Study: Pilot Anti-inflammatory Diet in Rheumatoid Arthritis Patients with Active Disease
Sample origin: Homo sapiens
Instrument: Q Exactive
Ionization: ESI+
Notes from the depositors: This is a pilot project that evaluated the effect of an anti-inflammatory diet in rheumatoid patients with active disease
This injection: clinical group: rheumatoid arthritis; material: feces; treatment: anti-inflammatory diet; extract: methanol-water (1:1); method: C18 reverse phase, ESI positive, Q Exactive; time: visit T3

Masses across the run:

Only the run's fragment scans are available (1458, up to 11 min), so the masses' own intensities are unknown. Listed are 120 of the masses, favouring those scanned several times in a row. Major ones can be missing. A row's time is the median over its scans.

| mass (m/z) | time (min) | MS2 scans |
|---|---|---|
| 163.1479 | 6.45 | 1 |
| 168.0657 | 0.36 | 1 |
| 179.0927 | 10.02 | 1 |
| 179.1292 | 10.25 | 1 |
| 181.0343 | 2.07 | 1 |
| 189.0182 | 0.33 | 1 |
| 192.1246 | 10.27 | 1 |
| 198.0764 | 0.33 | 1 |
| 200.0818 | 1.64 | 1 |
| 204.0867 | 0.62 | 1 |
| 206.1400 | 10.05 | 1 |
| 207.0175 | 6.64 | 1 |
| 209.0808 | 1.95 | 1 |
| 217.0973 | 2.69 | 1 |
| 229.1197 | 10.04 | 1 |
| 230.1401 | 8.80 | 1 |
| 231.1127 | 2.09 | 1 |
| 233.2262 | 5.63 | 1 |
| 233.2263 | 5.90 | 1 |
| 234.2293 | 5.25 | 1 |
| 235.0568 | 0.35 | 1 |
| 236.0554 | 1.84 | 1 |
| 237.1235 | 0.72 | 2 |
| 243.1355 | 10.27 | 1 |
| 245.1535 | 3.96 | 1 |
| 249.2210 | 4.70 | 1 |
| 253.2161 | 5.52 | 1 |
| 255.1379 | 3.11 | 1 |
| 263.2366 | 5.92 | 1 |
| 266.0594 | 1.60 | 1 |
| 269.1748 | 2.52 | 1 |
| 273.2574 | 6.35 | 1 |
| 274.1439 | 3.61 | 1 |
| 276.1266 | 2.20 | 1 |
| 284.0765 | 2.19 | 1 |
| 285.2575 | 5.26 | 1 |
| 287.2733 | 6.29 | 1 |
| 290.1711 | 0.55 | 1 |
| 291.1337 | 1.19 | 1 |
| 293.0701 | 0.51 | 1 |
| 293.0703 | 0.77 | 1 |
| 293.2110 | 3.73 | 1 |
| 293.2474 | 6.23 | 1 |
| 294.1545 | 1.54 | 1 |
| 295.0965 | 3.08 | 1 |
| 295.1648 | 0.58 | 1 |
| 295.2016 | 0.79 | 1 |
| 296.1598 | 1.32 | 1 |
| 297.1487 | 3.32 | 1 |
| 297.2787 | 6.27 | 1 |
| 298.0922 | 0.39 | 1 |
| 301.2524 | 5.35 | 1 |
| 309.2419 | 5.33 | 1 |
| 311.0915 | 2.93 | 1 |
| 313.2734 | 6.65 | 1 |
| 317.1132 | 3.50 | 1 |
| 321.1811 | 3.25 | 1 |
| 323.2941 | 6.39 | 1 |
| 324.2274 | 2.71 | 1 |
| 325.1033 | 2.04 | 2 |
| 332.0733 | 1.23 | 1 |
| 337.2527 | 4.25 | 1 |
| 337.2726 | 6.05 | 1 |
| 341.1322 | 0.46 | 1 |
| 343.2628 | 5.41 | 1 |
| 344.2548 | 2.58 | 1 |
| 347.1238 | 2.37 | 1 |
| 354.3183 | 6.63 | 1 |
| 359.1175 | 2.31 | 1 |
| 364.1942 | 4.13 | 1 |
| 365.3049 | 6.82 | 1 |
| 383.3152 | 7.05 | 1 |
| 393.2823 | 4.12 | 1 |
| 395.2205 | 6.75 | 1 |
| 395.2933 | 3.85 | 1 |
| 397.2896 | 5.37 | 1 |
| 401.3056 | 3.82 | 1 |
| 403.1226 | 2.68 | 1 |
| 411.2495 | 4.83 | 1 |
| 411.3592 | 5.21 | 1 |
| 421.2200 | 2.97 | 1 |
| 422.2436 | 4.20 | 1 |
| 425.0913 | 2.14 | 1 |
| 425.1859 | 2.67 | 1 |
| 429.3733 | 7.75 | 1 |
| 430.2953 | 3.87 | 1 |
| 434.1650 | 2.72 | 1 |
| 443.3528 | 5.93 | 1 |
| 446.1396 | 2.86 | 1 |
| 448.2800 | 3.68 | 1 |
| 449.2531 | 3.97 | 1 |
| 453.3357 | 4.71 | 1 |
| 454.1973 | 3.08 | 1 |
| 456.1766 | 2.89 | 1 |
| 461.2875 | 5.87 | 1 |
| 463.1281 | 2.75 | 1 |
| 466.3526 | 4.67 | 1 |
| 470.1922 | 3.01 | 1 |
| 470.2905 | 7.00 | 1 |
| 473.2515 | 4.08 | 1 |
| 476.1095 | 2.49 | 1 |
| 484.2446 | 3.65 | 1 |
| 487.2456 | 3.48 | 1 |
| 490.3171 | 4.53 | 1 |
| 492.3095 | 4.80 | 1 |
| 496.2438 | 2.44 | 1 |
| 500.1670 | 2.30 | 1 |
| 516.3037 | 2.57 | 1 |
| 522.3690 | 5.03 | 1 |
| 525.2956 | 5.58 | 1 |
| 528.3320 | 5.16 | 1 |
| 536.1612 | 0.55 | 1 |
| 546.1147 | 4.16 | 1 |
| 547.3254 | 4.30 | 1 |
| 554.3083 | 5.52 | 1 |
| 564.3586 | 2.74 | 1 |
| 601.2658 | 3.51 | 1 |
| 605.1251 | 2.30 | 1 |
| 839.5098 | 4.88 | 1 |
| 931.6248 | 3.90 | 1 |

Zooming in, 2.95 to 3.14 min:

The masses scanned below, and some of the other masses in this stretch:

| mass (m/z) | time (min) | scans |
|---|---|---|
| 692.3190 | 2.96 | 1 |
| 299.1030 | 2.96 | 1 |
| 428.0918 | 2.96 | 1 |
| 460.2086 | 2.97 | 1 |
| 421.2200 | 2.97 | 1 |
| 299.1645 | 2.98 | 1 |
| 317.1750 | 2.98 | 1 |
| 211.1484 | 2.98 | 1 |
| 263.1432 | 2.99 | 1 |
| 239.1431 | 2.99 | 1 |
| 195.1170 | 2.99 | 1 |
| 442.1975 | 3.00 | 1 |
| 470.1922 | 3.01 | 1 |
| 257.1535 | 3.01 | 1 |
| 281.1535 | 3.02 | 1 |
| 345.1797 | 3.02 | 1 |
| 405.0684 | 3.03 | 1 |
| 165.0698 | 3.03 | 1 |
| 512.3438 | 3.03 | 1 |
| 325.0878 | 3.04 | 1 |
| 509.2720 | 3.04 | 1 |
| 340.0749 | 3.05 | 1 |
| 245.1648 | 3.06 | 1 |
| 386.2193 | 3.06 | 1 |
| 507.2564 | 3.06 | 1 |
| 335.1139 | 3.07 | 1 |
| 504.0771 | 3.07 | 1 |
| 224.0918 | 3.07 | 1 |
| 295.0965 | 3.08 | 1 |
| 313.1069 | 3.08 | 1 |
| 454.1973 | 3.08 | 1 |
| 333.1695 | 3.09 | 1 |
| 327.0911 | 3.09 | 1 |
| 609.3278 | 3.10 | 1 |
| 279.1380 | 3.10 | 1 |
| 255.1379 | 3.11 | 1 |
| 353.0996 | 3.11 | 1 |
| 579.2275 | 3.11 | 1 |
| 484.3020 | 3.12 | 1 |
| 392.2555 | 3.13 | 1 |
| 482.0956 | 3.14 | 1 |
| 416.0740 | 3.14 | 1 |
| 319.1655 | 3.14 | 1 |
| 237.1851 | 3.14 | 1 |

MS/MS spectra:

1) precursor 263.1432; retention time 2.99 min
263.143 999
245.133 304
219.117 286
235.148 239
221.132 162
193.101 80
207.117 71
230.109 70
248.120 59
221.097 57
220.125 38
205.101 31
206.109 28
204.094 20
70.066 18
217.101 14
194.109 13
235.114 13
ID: The ion is C19H19O+. Estimated probability 1.00.
Assigned peaks: 193.101 C15H13+ (loss of C4H6O); 205.101 C16H13+ (loss of C3H6O); 207.117 C16H15+ (loss of C3H4O); 217.101 C17H13+ (loss of C2H6O); 219.117 C17H15+ (loss of C2H4O); 220.125 C17H16+•; 221.097 C16H13O+ (loss of C3H6); 221.132 C17H17+ (loss of C2H2O); 230.109 C18H14+•; 235.148 C18H19+ (loss of CO); 245.133 C19H17+ (loss of H2O); 248.120 C18H16O+•; 263.143 C19H19O+ precursor

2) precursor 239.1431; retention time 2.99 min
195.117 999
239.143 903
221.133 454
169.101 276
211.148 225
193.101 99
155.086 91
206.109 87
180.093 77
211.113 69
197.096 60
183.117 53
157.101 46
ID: The ion is C17H19O+. Estimated probability 0.99.
Assigned peaks: 155.086 C12H11+ (loss of C5H8O); 157.101 C12H13+ (loss of C5H6O); 169.101 C13H13+ (loss of C4H6O); 183.117 C14H15+ (loss of C3H4O); 193.101 C15H13+ (loss of C2H6O); 195.117 C15H15+ (loss of C2H4O); 197.096 C14H13O+ (loss of C3H6); 211.113 C15H15O+ (loss of C2H4); 211.148 C16H19+ (loss of CO); 221.133 C17H17+ (loss of H2O); 239.143 C17H19O+ precursor

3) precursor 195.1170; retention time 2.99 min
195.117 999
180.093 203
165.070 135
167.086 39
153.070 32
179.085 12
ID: The ion is C15H15+. Estimated probability 1.00.
Assigned peaks: 153.070 C12H9+ (loss of C3H6); 165.070 C13H9+ (loss of C2H6); 167.086 C13H11+ (loss of C2H4); 179.085 C14H11+ (loss of CH4); 180.093 C14H12+•; 195.117 C15H15+ precursor

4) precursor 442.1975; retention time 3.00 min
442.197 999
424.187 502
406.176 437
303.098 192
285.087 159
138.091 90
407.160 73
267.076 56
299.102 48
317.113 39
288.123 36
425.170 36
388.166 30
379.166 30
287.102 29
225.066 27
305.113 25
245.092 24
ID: Likely formula C23H27N3O6 ([M+H]+, ion C23H28N3O6+). Estimated probability 0.85.
Assigned peaks: 138.091 C8H12NO+; 225.066 C13H9N2O2+; 245.092 C13H13N2O3+ (loss of C10H15NO3); 267.076 C15H11N2O3+ (loss of C8H17NO3); 285.087 C15H13N2O4+ (loss of C8H15NO2); 287.102 C15H15N2O4+ (loss of C8H13NO2); 288.123 C16H18NO4+ (loss of C7H10N2O2); 299.102 C16H15N2O4+ (loss of C7H13NO2); 303.098 C15H15N2O5+ (loss of C8H13NO); 305.113 C15H17N2O5+ (loss of C8H11NO); 317.113 C16H17N2O5+ (loss of C7H11NO); 379.166 C22H23N2O4+ (loss of CH5NO2); 388.166 C23H22N3O3+ (loss of 3 H2O); 406.176 C23H24N3O4+ (loss of 2 H2O); 407.160 C23H23N2O5+ (loss of H2O + NH3); 424.187 C23H26N3O5+ (loss of H2O); 425.170 C23H25N2O6+ (loss of NH3); 442.197 C23H28N3O6+ precursor

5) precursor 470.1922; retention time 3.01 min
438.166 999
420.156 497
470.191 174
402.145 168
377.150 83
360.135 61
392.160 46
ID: Likely formula C24H27N3O7 ([M+H]+, ion C24H28N3O7+). Estimated probability 0.96.
Assigned peaks: 360.135 C21H18N3O3+; 377.150 C22H21N2O4+ (loss of C2H7NO3); 392.160 C22H22N3O4+ (loss of C2H6O3); 402.145 C23H20N3O4+; 420.156 C23H22N3O5+; 438.166 C23H24N3O6+ (loss of CH4O); 470.191 C24H28N3O7+ precursor

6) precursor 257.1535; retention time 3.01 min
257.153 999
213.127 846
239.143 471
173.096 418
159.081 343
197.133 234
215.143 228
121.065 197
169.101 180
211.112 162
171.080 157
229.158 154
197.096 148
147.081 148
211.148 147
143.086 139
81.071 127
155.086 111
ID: The ion is C17H21O2+. Estimated probability 1.00.
Assigned peaks: 81.071 C6H9+ (loss of C11H12O2); 121.065 C8H9O+ (loss of C9H12O); 143.086 C11H11+ (loss of C6H10O2); 147.081 C10H11O+ (loss of C7H10O); 155.086 C12H11+ (loss of C5H10O2); 159.081 C11H11O+ (loss of C6H10O); 169.101 C13H13+ (loss of C4H8O2); 171.080 C12H11O+ (loss of C5H10O); 173.096 C12H13O+ (loss of C5H8O); 197.096 C14H13O+ (loss of C3H8O); 197.133 C15H17+ (loss of C2H4O2); 211.112 C15H15O+ (loss of C2H6O); 211.148 C16H19+ (loss of CH2O2); 213.127 C15H17O+ (loss of C2H4O); 215.143 C15H19O+ (loss of C2H2O); 229.158 C16H21O+ (loss of CO); 239.143 C17H19O+ (loss of H2O); 257.153 C17H21O2+ precursor

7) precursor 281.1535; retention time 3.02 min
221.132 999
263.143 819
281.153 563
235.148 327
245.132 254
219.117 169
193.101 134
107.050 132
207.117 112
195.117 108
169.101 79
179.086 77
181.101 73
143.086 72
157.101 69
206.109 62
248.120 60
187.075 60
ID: The ion is C19H21O2+. Estimated probability 1.00.
Assigned peaks: 107.050 C7H7O+ (loss of C12H14O); 143.086 C11H11+ (loss of C8H10O2); 157.101 C12H13+ (loss of C7H8O2); 169.101 C13H13+ (loss of C6H8O2); 179.086 C14H11+ (loss of C5H10O2); 181.101 C14H13+ (loss of C5H8O2); 187.075 C12H11O2+ (loss of C7H10); 193.101 C15H13+ (loss of C4H8O2); 195.117 C15H15+ (loss of C4H6O2); 207.117 C16H15+ (loss of C3H6O2); 219.117 C17H15+ (loss of C2H6O2); 221.132 C17H17+ (loss of C2H4O2); 235.148 C18H19+ (loss of CH2O2); 245.132 C19H17+ (loss of 2 H2O); 263.143 C19H19O+ (loss of H2O); 281.153 C19H21O2+ precursor

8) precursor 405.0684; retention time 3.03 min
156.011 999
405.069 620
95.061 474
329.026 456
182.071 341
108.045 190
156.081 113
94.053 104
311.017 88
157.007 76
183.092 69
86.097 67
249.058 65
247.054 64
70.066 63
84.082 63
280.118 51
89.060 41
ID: [M+H]+ of C17H16N4O4S2, probably Nc1ccc(S(=O)(=O)Nc2ccc(S(=O)(=O)Nc3ccccn3)cc2)cc1. Estimated probability 0.75. Class: Benzene and substituted derivatives.
Assigned peaks: 70.066 C4H8N+; 84.082 C5H10N+; 94.053 C5H6N2+•; 95.061 C5H7N2+; 108.045 C6H6NO+; 156.011 C6H6NO2S+; 156.081 C11H10N+; 157.007 C5H5N2O2S+; 182.071 C11H8N3+; 249.058 C13H13O3S+ (loss of C4H4N4OS); 311.017 C12H11N2O4S2+ (loss of C5H6N2); 405.069 C17H17N4O4S2+ precursor
Ranked candidates for C17H16N4O4S2 [M+H]+: Nc1ccc(S(=O)(=O)Nc2ccc(S(=O)(=O)Nc3ccccn3)cc2)cc1 0.75; other 0.25

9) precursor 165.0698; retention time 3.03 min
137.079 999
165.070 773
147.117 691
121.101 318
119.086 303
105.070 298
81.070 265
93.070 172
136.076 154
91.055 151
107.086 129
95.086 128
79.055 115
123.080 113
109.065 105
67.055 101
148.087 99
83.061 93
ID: Best ion formula, uncertain: C13H9+.

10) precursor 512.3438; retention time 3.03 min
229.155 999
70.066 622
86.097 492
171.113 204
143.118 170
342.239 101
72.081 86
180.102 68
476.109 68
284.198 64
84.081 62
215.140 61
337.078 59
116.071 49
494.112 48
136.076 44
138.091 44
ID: Likely formula C25H45N5O6 ([M+H]+, ion C25H46N5O6+). Estimated probability 0.95.
Assigned peaks: 70.066 C4H8N+; 72.081 C4H10N+; 84.081 C5H10N+; 86.097 C5H12N+; 116.071 C5H10NO2+; 136.076 C8H10NO+; 138.091 C8H12NO+; 143.118 C7H15N2O+; 171.113 C8H15N2O2+; 180.102 C10H14NO2+; 215.140 C10H19N2O3+; 229.155 C11H21N2O3+; 284.198 C14H26N3O3+; 342.239 C17H32N3O4+ (loss of C8H14N2O2)

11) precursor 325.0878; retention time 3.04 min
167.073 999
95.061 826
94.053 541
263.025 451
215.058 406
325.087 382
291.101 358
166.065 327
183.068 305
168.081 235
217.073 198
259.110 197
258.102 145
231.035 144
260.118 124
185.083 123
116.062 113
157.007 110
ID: Precursor loses H2S to 291.101. Small ions: 95.061 C5H7N2+.

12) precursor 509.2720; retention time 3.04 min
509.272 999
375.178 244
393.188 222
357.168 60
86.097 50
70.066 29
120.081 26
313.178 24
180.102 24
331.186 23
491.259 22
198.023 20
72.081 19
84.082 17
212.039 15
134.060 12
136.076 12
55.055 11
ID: Small ions: 120.081 C8H10N+, 86.097 C5H12N+, 84.082 C5H10N+, 72.081 C4H10N+, 70.066 C4H8N+. Often a marker: 86.097 (leucine or isoleucine immonium); isomers are possible.

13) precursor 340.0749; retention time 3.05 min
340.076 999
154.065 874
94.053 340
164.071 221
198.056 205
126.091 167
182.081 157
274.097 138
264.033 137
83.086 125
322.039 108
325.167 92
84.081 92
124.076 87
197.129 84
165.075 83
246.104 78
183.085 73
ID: Likely formula C17H13N3O3S ([M+H]+, ion C17H14N3O3S+). Estimated probability 0.90.
Assigned peaks: 94.053 C5H6N2+•; 164.071 C9H10NO2+ (loss of C8H4N2OS); 198.056 C12H8NO2+ (loss of C5H6N2OS); 274.097 C17H12N3O+ (loss of H2O2S); 340.076 C17H14N3O3S+ precursor
Ranked candidates for C17H13N3O3S [M+H]+: 1-methyl-2-oxo-N-(2-pyridinyl)-6-benzo[cd]indolesulfonamide, CN1C(=O)c2cccc3c(S(=O)(=O)Nc4ccccn4)ccc1c23 0.46; other 0.54

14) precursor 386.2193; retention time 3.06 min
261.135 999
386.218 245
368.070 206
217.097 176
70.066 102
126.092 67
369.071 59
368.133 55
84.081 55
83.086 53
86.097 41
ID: Small ions: 126.092 C7H12NO+, 84.081 C5H10N+, 83.086 C6H11+, 70.066 C4H8N+.

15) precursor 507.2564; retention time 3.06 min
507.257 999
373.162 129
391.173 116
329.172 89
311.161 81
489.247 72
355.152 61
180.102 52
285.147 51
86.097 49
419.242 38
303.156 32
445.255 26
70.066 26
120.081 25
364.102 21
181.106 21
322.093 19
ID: Precursor loses H2O to 489.247. Small ions: 120.081 C8H10N+, 86.097 C5H12N+, 70.066 C4H8N+. Often a marker: 120.081 (phenylalanine immonium), 86.097 (leucine or isoleucine immonium), 70.066 (proline immonium); isomers are possible.

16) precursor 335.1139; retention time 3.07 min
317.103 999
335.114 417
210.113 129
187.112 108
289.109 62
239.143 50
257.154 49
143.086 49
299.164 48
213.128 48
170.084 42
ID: Precursor loses H2O to 317.103. Tentative formulas, best first: C18H15N4O3+ 0.70. If right, neutral C18H14N4O3, [M+H]+. Assuming C18H15N4O3+: fragments: 317.103 C18H13N4O2+, 289.109 C17H13N4O+, 143.086 C11H11+.

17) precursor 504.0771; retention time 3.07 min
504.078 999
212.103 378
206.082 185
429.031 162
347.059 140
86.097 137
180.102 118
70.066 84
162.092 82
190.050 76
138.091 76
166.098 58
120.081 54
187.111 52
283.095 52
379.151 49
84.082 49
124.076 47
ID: Likely formula C22H19N5O4S2 ([M+Na]+, ion C22H19N5NaO4S2+). Another ion of the same compound would help confirm this. Estimated probability 0.73.
Assigned peaks: 70.066 C4H8N+; 84.082 C5H10N+; 120.081 C8H10N+; 124.076 C7H10NO+; 138.091 C8H12NO+; 162.092 C10H12NO+; 166.098 C8H12N3O+; 180.102 C10H14NO2+; 187.111 C13H15O+; 206.082 C11H12NO3+; 347.059 C16H12N4NaO2S+ (loss of C6H7NO2S); 504.078 C22H19N5NaO4S2+ precursor

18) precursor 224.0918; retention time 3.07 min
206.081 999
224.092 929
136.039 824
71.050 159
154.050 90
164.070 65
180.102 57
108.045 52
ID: Likely formula C11H13NO4 ([M+H]+, ion C11H14NO4+). Estimated probability 1.00. Class: Benzene and substituted derivatives.
Assigned peaks: 71.050 C4H7O+ (loss of C7H7NO3); 108.045 C6H6NO+ (loss of C5H8O3); 136.039 C7H6NO2+ (loss of C4H8O2); 154.050 C7H8NO3+ (loss of C4H6O); 164.070 C9H10NO2+ (loss of C2H4O2); 180.102 C10H14NO2+ (loss of CO2); 206.081 C11H12NO3+ (loss of H2O); 224.092 C11H14NO4+ precursor
Ranked candidates for C11H13NO4 [M+H]+: 5-(butanoylamino)-2-hydroxybenzoic acid, CCCC(=O)Nc1ccc(O)c(C(=O)O)c1 0.47; 2-hydroxy-5-(2-methylpropanoylamino)benzoic acid, CC(C)C(=O)Nc1ccc(O)c(C(=O)O)c1 0.07; other 0.46

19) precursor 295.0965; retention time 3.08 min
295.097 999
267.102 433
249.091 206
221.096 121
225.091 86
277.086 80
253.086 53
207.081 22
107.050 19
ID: The ion is C18H15O4+. Estimated probability 1.00.
Assigned peaks: 107.050 C7H7O+ (loss of C11H8O3); 207.081 C15H11O+ (loss of C3H4O3); 221.096 C16H13O+ (loss of C2H2O3); 225.091 C15H13O2+ (loss of C3H2O2); 249.091 C17H13O2+ (loss of CH2O2); 253.086 C16H13O3+ (loss of C2H2O); 267.102 C17H15O3+ (loss of CO); 277.086 C18H13O3+ (loss of H2O); 295.097 C18H15O4+ precursor

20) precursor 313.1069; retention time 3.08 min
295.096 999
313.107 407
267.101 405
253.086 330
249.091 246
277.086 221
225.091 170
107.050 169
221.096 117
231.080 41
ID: Likely formula C18H16O5 ([M+H]+, ion C18H17O5+). Estimated probability 0.89.
Assigned peaks: 107.050 C7H7O+; 221.096 C16H13O+ (loss of C2H4O4); 225.091 C15H13O2+ (loss of C3H4O3); 231.080 C17H11O+; 249.091 C17H13O2+ (loss of CH2O2 + H2O); 253.086 C16H13O3+ (loss of C2H4O2); 267.101 C17H15O3+ (loss of CH2O2); 277.086 C18H13O3+ (loss of 2 H2O); 295.096 C18H15O4+ (loss of H2O); 313.107 C18H17O5+ precursor

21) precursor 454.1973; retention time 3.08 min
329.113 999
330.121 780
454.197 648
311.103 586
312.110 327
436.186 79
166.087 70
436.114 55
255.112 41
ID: Best formula C24H27N3O6 as [M+H]+; not identified further.
Assigned peaks: 166.087 C9H12NO2+; 311.103 C17H15N2O4+ (loss of C7H13NO2); 312.110 C17H16N2O4+•; 329.113 C17H17N2O5+ (loss of C7H11NO); 330.121 C17H18N2O5+•; 436.186 C24H26N3O5+ (loss of H2O); 454.197 C24H28N3O6+ precursor

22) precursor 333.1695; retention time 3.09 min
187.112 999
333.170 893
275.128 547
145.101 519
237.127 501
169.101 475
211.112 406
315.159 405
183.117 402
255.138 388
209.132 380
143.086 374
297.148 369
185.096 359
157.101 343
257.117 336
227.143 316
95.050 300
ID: The ion is C19H25O5+. Estimated probability 0.99.
Assigned peaks: 95.050 C6H7O+; 143.086 C11H11+ (loss of C8H14O5); 145.101 C11H13+ (loss of C8H12O5); 157.101 C12H13+ (loss of C7H12O5); 169.101 C13H13+ (loss of C6H12O5); 183.117 C14H15+ (loss of C5H10O5); 185.096 C13H13O+ (loss of C6H12O4); 187.112 C13H15O+ (loss of C6H10O4); 209.132 C16H17+ (loss of C3H8O5); 211.112 C15H15O+ (loss of C4H10O4); 227.143 C16H19O+ (loss of C3H6O4); 237.127 C17H17O+; 255.138 C17H19O2+ (loss of C2H6O3); 257.117 C16H17O3+ (loss of C3H8O2); 275.128 C16H19O4+ (loss of C3H6O); 297.148 C19H21O3+ (loss of 2 H2O); 315.159 C19H23O4+ (loss of H2O); 333.170 C19H25O5+ precursor

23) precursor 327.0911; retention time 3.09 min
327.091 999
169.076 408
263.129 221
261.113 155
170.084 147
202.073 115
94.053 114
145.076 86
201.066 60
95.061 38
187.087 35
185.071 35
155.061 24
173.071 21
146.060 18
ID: Likely formula C16H14N4O2S ([M+H]+, ion C16H15N4O2S+). Estimated probability 0.94.
Assigned peaks: 94.053 C5H6N2+•; 95.061 C5H7N2+; 145.076 C9H9N2+ (loss of C7H6N2O2S); 146.060 C9H8NO+ (loss of C7H7N3OS); 170.084 C11H10N2+•; 173.071 C10H9N2O+ (loss of C6H6N2OS); 185.071 C11H9N2O+ (loss of C5H6N2OS); 187.087 C11H11N2O+ (loss of C5H4N2OS); 201.066 C11H9N2O2+ (loss of C5H6N2S); 202.073 C11H10N2O2+•; 261.113 C16H13N4+ (loss of H2O2S); 263.129 C16H15N4+ (loss of O2S); 327.091 C16H15N4O2S+ precursor

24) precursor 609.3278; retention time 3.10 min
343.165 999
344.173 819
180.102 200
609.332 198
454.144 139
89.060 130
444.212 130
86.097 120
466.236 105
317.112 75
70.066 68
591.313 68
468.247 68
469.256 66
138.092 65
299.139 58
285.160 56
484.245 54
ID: The ion is C33H45N4O7+. Estimated probability 0.93. Class: Tetrapyrroles and derivatives.
Assigned peaks: 70.066 C4H8N+; 86.097 C5H12N+; 138.092 C8H12NO+; 180.102 C10H14NO2+; 285.160 C17H21N2O2+; 299.139 C17H19N2O3+; 343.165 C19H23N2O4+; 344.173 C19H24N2O4+•; 444.212 C23H30N3O6+ (loss of C10H15NO); 484.245 C26H34N3O6+ (loss of C7H11NO); 609.332 C33H45N4O7+ precursor

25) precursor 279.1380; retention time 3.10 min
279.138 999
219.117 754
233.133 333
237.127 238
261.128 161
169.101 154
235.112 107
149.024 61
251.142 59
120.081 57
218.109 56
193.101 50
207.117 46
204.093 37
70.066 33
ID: The ion is C19H19O2+. May be an in-source fragment. Estimated probability 0.97.
Assigned peaks: 169.101 C13H13+ (loss of C6H6O2); 193.101 C15H13+ (loss of C4H6O2); 207.117 C16H15+ (loss of C3H4O2); 219.117 C17H15+ (loss of C2H4O2); 233.133 C18H17+ (loss of CH2O2); 235.112 C17H15O+ (loss of C2H4O); 237.127 C17H17O+ (loss of C2H2O); 261.128 C19H17O+ (loss of H2O); 279.138 C19H19O2+ precursor

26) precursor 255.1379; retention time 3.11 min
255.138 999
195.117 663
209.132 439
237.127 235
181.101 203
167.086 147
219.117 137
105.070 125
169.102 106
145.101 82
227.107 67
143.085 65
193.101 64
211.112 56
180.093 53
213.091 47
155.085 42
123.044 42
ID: The ion is C17H19O2+. May be an in-source fragment. Estimated probability 1.00.
Assigned peaks: 105.070 C8H9+ (loss of C9H10O2); 123.044 C7H7O2+ (loss of C10H12); 143.085 C11H11+ (loss of C6H8O2); 145.101 C11H13+ (loss of C6H6O2); 155.085 C12H11+ (loss of C5H8O2); 167.086 C13H11+ (loss of C4H8O2); 169.102 C13H13+ (loss of C4H6O2); 181.101 C14H13+ (loss of C3H6O2); 193.101 C15H13+ (loss of C2H6O2); 195.117 C15H15+ (loss of C2H4O2); 209.132 C16H17+ (loss of CH2O2); 211.112 C15H15O+ (loss of C2H4O); 213.091 C14H13O2+ (loss of C3H6); 219.117 C17H15+ (loss of 2 H2O); 227.107 C15H15O2+ (loss of C2H4); 237.127 C17H17O+ (loss of H2O); 255.138 C17H19O2+ precursor

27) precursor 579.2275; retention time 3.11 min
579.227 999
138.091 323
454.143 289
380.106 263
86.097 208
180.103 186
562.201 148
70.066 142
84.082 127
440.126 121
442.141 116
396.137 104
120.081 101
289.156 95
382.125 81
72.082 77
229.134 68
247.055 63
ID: Precursor loses NH3 to 562.201. Small ions: 138.091 C8H12NO+, 120.081 C8H10N+, 86.097 C5H12N+. Often a marker: 120.081 (phenylalanine immonium), 86.097 (leucine or isoleucine immonium); isomers are possible. Tentative formulas, best first: C30H35N4O6S+ 0.24.

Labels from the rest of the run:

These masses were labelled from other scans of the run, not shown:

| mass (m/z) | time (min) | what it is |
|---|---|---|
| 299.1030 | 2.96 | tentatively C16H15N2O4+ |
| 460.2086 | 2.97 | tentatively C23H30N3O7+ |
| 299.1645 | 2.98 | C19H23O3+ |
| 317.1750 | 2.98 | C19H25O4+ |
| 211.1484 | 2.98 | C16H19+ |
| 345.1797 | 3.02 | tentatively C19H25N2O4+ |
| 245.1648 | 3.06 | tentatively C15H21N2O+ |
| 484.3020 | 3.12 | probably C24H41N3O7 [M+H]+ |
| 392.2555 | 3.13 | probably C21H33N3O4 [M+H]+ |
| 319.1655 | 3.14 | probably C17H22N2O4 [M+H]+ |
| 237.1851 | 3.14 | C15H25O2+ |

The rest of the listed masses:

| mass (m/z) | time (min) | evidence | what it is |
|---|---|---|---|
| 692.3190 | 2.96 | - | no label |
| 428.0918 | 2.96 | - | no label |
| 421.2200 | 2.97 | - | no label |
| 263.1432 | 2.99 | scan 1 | C19H19O+ |
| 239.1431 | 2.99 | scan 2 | C17H19O+ |
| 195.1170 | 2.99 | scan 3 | C15H15+ |
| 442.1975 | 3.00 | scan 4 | probably C23H27N3O6 [M+H]+ |
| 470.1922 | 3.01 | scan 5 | probably C24H27N3O7 [M+H]+ |
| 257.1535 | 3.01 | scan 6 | C17H21O2+ |
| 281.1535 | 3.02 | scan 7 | C19H21O2+ |
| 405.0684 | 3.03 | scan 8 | likely Nc1ccc(S(=O)(=O)Nc2ccc(S(=O)(=O)Nc3ccccn3)cc2)cc1, C17H16N4O4S2 [M+H]+, often an added standard |
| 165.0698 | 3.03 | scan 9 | tentatively C13H9+ |
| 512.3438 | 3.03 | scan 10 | probably C25H45N5O6 [M+H]+ |
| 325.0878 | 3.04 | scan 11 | no label |
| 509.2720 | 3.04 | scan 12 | no label |
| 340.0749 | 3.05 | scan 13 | probably C17H13N3O3S [M+H]+ |
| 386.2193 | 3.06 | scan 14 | no label |
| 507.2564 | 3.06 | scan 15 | no label |
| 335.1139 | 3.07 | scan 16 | no label |
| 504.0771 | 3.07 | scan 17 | probably C22H19N5O4S2 [M+Na]+ |
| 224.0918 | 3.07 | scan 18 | probably C11H13NO4 [M+H]+ |
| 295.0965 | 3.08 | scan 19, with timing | probably [M+H-H2O]+ of the molecule that gives 313.1069 (C18H16O5) |
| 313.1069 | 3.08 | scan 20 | probably C18H16O5 [M+H]+ |
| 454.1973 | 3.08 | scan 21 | probably C24H27N3O6 [M+H]+ |
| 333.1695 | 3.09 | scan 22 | C19H25O5+ |
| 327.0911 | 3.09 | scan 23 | probably C16H14N4O2S [M+H]+ |
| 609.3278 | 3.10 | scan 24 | C33H45N4O7+ |
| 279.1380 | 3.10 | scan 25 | C19H19O2+ |
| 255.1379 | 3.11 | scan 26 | C17H19O2+ |
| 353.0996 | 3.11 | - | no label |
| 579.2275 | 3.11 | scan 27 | no label |
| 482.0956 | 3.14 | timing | probably [M+H]+ of the molecule that gives 504.0771 (C22H19N5O4S2) |
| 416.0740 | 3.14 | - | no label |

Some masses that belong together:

- At 3.07 min, 2 masses probably come from one molecule, C22H19N5O4S2: 504.0771 [M+Na]+ and 482.0956 [M+H]+.
- At 3.08 min, 2 masses probably come from one molecule, C18H16O5: 313.1069 [M+H]+ and 295.0965 [M+H-H2O]+.